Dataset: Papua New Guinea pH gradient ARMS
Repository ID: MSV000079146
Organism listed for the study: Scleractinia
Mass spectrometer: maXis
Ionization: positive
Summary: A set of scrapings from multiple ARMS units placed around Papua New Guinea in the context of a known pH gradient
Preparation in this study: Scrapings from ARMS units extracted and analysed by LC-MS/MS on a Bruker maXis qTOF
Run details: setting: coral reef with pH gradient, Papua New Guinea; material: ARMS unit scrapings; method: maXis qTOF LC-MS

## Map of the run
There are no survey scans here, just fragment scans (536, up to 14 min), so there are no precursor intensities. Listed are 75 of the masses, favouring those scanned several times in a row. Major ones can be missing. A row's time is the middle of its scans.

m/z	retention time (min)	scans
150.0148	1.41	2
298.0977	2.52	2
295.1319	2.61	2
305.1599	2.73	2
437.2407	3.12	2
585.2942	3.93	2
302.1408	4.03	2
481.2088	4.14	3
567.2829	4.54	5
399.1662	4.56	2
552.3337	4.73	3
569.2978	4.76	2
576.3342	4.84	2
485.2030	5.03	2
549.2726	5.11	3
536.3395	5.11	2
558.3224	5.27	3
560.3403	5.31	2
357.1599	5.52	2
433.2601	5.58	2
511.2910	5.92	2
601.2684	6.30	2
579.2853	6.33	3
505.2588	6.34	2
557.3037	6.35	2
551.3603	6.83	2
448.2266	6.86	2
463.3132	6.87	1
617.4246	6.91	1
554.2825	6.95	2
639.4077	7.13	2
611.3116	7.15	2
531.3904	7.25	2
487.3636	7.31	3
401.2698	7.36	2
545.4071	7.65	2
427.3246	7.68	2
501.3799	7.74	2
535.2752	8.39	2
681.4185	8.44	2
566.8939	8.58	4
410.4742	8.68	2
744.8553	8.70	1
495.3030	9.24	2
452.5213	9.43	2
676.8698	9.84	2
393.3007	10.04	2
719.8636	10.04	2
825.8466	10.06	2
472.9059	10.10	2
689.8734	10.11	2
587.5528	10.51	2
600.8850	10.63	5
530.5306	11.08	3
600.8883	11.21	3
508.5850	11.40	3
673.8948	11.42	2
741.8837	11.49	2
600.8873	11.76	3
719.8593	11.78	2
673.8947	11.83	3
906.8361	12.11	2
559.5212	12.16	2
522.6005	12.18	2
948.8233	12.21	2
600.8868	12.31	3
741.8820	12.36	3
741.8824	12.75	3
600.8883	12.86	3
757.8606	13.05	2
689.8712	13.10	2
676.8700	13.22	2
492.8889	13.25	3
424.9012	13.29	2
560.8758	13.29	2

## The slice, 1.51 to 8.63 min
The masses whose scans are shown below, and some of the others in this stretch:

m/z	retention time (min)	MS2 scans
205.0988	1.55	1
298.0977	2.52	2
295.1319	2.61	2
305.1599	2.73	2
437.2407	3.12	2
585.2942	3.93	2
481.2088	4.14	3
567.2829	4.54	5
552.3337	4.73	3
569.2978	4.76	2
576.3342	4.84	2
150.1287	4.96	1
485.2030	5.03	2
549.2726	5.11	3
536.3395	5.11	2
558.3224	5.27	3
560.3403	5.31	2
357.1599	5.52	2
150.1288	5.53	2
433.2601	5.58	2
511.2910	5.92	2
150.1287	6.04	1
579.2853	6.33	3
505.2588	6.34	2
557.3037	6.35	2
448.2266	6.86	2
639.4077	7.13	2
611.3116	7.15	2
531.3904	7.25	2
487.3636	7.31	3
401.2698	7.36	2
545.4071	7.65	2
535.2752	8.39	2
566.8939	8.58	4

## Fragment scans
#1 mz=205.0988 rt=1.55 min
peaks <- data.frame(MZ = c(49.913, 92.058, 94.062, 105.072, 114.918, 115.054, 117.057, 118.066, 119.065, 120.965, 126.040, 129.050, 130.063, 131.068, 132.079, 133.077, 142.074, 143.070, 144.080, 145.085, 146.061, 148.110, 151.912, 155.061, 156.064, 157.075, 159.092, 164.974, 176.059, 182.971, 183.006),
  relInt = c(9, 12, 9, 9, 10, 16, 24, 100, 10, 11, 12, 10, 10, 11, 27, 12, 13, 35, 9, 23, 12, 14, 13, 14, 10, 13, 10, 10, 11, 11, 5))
Likely formula C11H12N2O2 ([M+H]+, ion C11H13N2O2+). (p = 0.81).
Fragment ions: 115.054 C9H7+ (C2H6N2O2 lost) | 118.066 C8H8N+ (C3H5NO2 lost) | 130.063 C9H8N+ (C2H5NO2 lost) | 132.079 C9H10N+ (C2H3NO2 lost) | 133.077 C8H9N2+ (C3H4O2 lost) | 144.080 C10H10N+ (CH3NO2 lost) | 146.061 C9H8NO+ (C2H5NO lost) | 155.061 C10H7N2+ | 157.075 C10H9N2+ (CH4O2 lost) | 159.092 C10H11N2+ (CH2O2 lost)
Ranked candidates for C11H12N2O2 [M+H]+: 24% Tryptophan, NC(Cc1c[nH]c2ccccc12)C(=O)O | 3% Isotryptophan, NC(Cc1cc2ccccc2[nH]1)C(=O)O | 73% something else

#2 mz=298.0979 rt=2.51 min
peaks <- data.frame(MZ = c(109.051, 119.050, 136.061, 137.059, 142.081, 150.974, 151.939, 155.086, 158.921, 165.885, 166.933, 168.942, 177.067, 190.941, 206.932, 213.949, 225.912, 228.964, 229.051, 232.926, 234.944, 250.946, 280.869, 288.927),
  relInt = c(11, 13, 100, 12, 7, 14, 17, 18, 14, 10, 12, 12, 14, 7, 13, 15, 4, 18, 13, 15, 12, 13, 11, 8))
Tentative composition C11H16N5O3S+. This scan alone may not settle the call. Much of the strong signal is not assigned to this ion.

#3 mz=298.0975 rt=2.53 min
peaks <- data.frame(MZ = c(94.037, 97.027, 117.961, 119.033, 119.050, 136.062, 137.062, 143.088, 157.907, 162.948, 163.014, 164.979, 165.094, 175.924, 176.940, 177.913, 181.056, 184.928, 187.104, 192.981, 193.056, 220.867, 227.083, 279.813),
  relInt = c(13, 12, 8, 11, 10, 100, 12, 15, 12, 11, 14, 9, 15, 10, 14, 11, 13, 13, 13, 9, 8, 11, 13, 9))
Tentative composition C11H16N5O3S+. This scan alone may not settle the call. (p = 0.70).
Fragment ions: 97.027 C5H5O2+ | 117.961 C2NO3S+ (C9H16N4 lost) | 119.033 C5H3N4+ (C6H13NO3S lost) | 136.062 C5H6N5+ (C6H10O3S lost) | 137.062 C5H13O2S+ (C6H3N5O lost) | 143.088 C8H15S+ (C3HN5O3 lost) | 227.083 C10H15N2O2S+ (CHN3O lost)
Ranked candidates for C11H15N5O3S [M+H]+: 8% CSC1C(O)C(CO)OC1n1cnc2c(N)ncnc21 | 4% 5'-methylthioadenosine, CSCC1OC(n2cnc3c(N)ncnc32)C(O)C1O | 3% CSC1C(CO)OC(n2cnc3c(N)ncnc32)C1O | 85% something else

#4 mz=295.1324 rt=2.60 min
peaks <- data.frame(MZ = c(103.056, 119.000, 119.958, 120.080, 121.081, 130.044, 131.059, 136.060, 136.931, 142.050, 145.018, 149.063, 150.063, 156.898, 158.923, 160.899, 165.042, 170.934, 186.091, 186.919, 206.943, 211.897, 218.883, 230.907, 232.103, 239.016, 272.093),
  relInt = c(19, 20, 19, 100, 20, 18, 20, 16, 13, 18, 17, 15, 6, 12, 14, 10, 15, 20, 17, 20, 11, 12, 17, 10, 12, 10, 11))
Tentative composition C14H19N2O5+. This scan alone may not settle the call. Much of the strong signal is not assigned to this ion.

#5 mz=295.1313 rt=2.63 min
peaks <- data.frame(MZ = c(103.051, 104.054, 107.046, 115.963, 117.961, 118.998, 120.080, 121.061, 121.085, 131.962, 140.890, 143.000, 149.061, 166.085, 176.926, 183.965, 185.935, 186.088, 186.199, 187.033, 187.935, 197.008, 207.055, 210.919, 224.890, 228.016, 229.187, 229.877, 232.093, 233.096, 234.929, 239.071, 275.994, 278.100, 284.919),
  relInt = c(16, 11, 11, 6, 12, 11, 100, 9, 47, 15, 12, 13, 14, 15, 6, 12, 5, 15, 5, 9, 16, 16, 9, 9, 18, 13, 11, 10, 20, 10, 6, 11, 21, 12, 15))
[M+H]+ of C14H18N2O5; a weak lead is Glutamylphenylalanine, NC(CCC(=O)NC(Cc1ccccc1)C(=O)O)C(=O)O or something close to it. (p = 0.52).
Fragment ions: 103.051 C3H7N2O2+ (C11H12O3 lost) | 107.046 C2H7N2O3+ (C12H12O2 lost) | 118.998 C3H3O5+ (C11H16N2 lost) | 120.080 C8H10N+ (C6H9NO5 lost) | 121.061 C3H9N2O3+ (C11H10O2 lost) | 149.061 C9H9O2+ (C5H10N2O3 lost) | 166.085 C9H12NO2+ (C5H7NO3 lost) | 187.033 C6H7N2O5+ (C8H12 lost) | 207.055 C13H7N2O+ | 232.093 C13H14NO3+ (CH5NO2 lost) | 278.100 C14H16NO5+ (NH3 lost)
Ranked candidates for C14H18N2O5 [M+H]+: 32% Glutamylphenylalanine, NC(CCC(=O)NC(Cc1ccccc1)C(=O)O)C(=O)O | 68% something else

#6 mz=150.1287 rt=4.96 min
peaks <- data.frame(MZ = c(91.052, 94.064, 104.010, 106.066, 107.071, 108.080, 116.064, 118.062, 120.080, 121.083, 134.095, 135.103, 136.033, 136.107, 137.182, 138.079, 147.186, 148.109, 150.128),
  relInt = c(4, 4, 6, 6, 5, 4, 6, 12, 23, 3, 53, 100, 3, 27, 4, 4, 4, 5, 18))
Composition C10H16N+; not identified further. (p = 1.00). Likely class: Pyridines and derivatives.
Fragment ions: 91.052 C7H7+ (C3H9N lost) | 94.064 C6H8N+ (C4H8 lost) | 106.066 C7H8N+ (C3H8 lost) | 108.080 C7H10N+ (C3H6 lost) | 120.080 C8H10N+ (C2H6 lost) | 134.095 C9H12N+ (CH4 lost) | 150.128 precursor

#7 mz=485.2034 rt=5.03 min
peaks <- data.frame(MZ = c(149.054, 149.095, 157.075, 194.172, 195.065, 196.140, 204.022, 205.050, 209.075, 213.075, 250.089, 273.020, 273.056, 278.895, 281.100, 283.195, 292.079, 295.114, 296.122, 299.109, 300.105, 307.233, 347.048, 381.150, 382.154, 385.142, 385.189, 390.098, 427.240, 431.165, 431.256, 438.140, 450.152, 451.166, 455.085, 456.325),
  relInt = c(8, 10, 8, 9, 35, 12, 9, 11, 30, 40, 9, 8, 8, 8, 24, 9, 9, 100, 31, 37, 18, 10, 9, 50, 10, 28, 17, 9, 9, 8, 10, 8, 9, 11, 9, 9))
Tentative composition C21H34NaO11+. This scan alone may not settle the call. (p = 0.66).
Fragment ions: 195.065 C10H11O4+ | 205.050 C11H9O4+ | 273.020 C8H10NaO9+ | 273.056 C9H14NaO8+ | 385.142 C16H26NaO9+ (C5H8O2 lost)
Ranked candidates for C21H34O11 [M+Na]+: 14% COC(=O)CC(C)OC(=O)CC(C)OC(=O)CC(C)OC(=O)CC(C)OC(=O)CC(C)O (in silico) | 86% something else

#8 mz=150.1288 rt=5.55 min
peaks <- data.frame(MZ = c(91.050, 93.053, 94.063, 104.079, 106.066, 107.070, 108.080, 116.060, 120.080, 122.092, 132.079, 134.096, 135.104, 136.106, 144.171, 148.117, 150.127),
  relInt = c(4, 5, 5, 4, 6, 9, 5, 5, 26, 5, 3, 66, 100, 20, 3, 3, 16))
Tentative composition C10H16N+. (p = 0.90).
Fragment ions: 106.066 C7H8N+ (C3H8 lost) | 108.080 C7H10N+ (C3H6 lost) | 120.080 C8H10N+ (C2H6 lost) | 134.096 C9H12N+ (CH4 lost) | 150.127 precursor

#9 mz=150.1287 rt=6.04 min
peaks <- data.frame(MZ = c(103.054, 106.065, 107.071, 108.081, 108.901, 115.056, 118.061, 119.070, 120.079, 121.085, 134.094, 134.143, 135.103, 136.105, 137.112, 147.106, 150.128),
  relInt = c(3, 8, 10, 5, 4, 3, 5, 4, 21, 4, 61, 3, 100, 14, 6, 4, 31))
Composition C10H16N+; not identified further. (p = 1.00).
Fragment ions: 106.065 C7H8N+ (C3H8 lost) | 108.081 C7H10N+ (C3H6 lost) | 120.079 C8H10N+ (C2H6 lost) | 134.094 C9H12N+ (CH4 lost) | 150.128 precursor

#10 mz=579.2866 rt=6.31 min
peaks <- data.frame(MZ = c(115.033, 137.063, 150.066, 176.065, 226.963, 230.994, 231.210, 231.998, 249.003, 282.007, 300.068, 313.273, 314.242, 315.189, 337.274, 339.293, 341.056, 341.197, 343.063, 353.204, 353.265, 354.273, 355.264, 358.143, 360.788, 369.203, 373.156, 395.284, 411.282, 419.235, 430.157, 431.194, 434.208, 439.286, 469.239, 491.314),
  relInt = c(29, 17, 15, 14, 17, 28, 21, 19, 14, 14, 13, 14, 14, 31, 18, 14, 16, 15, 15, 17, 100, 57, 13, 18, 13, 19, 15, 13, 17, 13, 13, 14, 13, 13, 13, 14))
A weak lead: SQMG 16:0, C25H48O11S, [M+Na]+. This scan alone may not settle the call. (p = 0.69).
Fragment ions: 137.063 C5H13O2S+ | 313.273 C19H37O3+ | 337.274 C21H37O3+ | 341.056 C11H17O10S+ | 341.197 C15H33O6S+ | 343.063 C9H20NaO10S+ | 369.203 C18H34NaO4S+ | 373.156 C14H29O9S+ | 395.284 C20H43O5S+ (C5H5NaO6 lost) | 431.194 C17H35O10S+ (C8H13NaO lost) | 491.314 C23H48NaO9+ (C2O2S lost)

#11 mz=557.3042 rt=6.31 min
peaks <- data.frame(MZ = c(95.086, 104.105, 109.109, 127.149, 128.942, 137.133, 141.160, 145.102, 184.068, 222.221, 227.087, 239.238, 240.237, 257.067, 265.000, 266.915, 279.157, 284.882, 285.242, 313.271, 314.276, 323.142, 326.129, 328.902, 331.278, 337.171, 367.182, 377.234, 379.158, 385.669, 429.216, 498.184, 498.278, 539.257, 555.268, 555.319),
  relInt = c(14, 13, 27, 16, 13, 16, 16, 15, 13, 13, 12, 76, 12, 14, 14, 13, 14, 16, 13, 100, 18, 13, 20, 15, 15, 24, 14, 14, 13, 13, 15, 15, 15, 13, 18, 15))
Elutes with scan 10, and together they fit one molecule, C25H48O11S, as [M+Na]+ there and [M+H]+ here. A weak lead: SQMG 16:0, C25H48O11S, [M+H]+. (p = 0.57).
Fragment ions: 95.086 C7H11+ | 127.149 C9H19+ | 137.133 C10H17+ | 239.238 C16H31O+ | 279.157 C16H23O4+ | 285.242 C17H33O3+ | 313.271 C19H37O3+ | 337.171 C15H29O6S+ | 377.234 C19H37O5S+ (C6H12O6 lost) | 379.158 C16H27O10+ | 429.216 C18H37O9S+ (C7H12O2 lost)

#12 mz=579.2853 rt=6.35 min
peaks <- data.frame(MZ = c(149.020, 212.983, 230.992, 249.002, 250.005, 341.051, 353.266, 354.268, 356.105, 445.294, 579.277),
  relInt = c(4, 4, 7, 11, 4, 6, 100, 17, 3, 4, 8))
A weak lead: SQMG 16:0, C25H48O11S, [M+Na]+. This scan alone may not settle the call. (p = 0.70)

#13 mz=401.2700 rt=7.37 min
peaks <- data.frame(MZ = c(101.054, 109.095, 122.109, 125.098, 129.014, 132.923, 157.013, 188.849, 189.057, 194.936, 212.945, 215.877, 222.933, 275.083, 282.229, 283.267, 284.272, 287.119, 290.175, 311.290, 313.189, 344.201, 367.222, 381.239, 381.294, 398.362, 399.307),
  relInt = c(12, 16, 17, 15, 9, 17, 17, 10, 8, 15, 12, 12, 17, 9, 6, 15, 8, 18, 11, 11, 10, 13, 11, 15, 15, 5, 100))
Tentative composition C23H38NaO4+. Another ion of the same compound would help confirm this. Much of the strong signal is not assigned to this ion.

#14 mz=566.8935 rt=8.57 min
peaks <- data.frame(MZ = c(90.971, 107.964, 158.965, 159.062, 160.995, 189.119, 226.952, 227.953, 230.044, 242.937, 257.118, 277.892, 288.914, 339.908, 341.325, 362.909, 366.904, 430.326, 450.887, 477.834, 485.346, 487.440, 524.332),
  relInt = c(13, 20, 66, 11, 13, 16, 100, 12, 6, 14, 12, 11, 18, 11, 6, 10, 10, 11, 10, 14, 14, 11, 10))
Probably not a sample metabolite as such: salt cluster ion, C8O8F12Na5+. This scan alone may not settle the call. (p = 0.84)

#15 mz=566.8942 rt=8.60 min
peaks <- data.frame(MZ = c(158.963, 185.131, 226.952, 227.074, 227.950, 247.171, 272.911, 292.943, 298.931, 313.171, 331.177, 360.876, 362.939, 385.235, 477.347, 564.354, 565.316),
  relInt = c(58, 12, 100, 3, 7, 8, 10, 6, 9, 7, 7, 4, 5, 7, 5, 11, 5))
Probably not a sample metabolite as such: salt cluster ion, C8O8F12Na5+. (p = 0.86)

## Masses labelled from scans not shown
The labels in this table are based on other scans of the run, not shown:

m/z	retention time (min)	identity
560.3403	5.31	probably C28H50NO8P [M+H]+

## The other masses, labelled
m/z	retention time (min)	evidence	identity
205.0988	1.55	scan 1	probably C11H12N2O2 [M+H]+
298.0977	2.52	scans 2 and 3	tentatively C11H16N5O3S+ (the spectrum may be mixed)
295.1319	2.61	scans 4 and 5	tentatively Glutamylphenylalanine or an isomer, C14H18N2O5 [M+H]+
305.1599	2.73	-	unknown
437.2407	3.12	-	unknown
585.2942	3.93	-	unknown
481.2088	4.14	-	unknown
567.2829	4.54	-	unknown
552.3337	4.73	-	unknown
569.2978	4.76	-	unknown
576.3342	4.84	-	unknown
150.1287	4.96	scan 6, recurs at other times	C10H16N+ (perhaps background, or a peak's tail)
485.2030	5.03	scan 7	tentatively C21H34NaO11+
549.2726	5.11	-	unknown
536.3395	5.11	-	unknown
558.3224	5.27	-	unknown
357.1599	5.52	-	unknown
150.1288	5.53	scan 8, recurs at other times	tentatively C10H16N+ (perhaps background, or a peak's tail)
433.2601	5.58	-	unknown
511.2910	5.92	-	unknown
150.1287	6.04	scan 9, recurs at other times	C10H16N+ (perhaps background, or a peak's tail)
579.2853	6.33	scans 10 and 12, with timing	probably [M+Na]+ of the molecule that gives 557.3037 (tentatively SQMG 16:0)
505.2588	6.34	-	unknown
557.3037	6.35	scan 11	tentatively SQMG 16:0, C25H48O11S [M+H]+
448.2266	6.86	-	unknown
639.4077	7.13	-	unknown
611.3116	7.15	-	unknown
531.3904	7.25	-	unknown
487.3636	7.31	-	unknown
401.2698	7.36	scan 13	tentatively C23H38NaO4+ (the spectrum may be mixed)
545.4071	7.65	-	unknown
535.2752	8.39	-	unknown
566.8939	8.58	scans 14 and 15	probably a salt cluster ion

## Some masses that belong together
- At 6.35 min, 2 masses probably come from one molecule, tentatively SQMG 16:0 (C25H48O11S): 557.3037 [M+H]+ and 579.2853 [M+Na]+.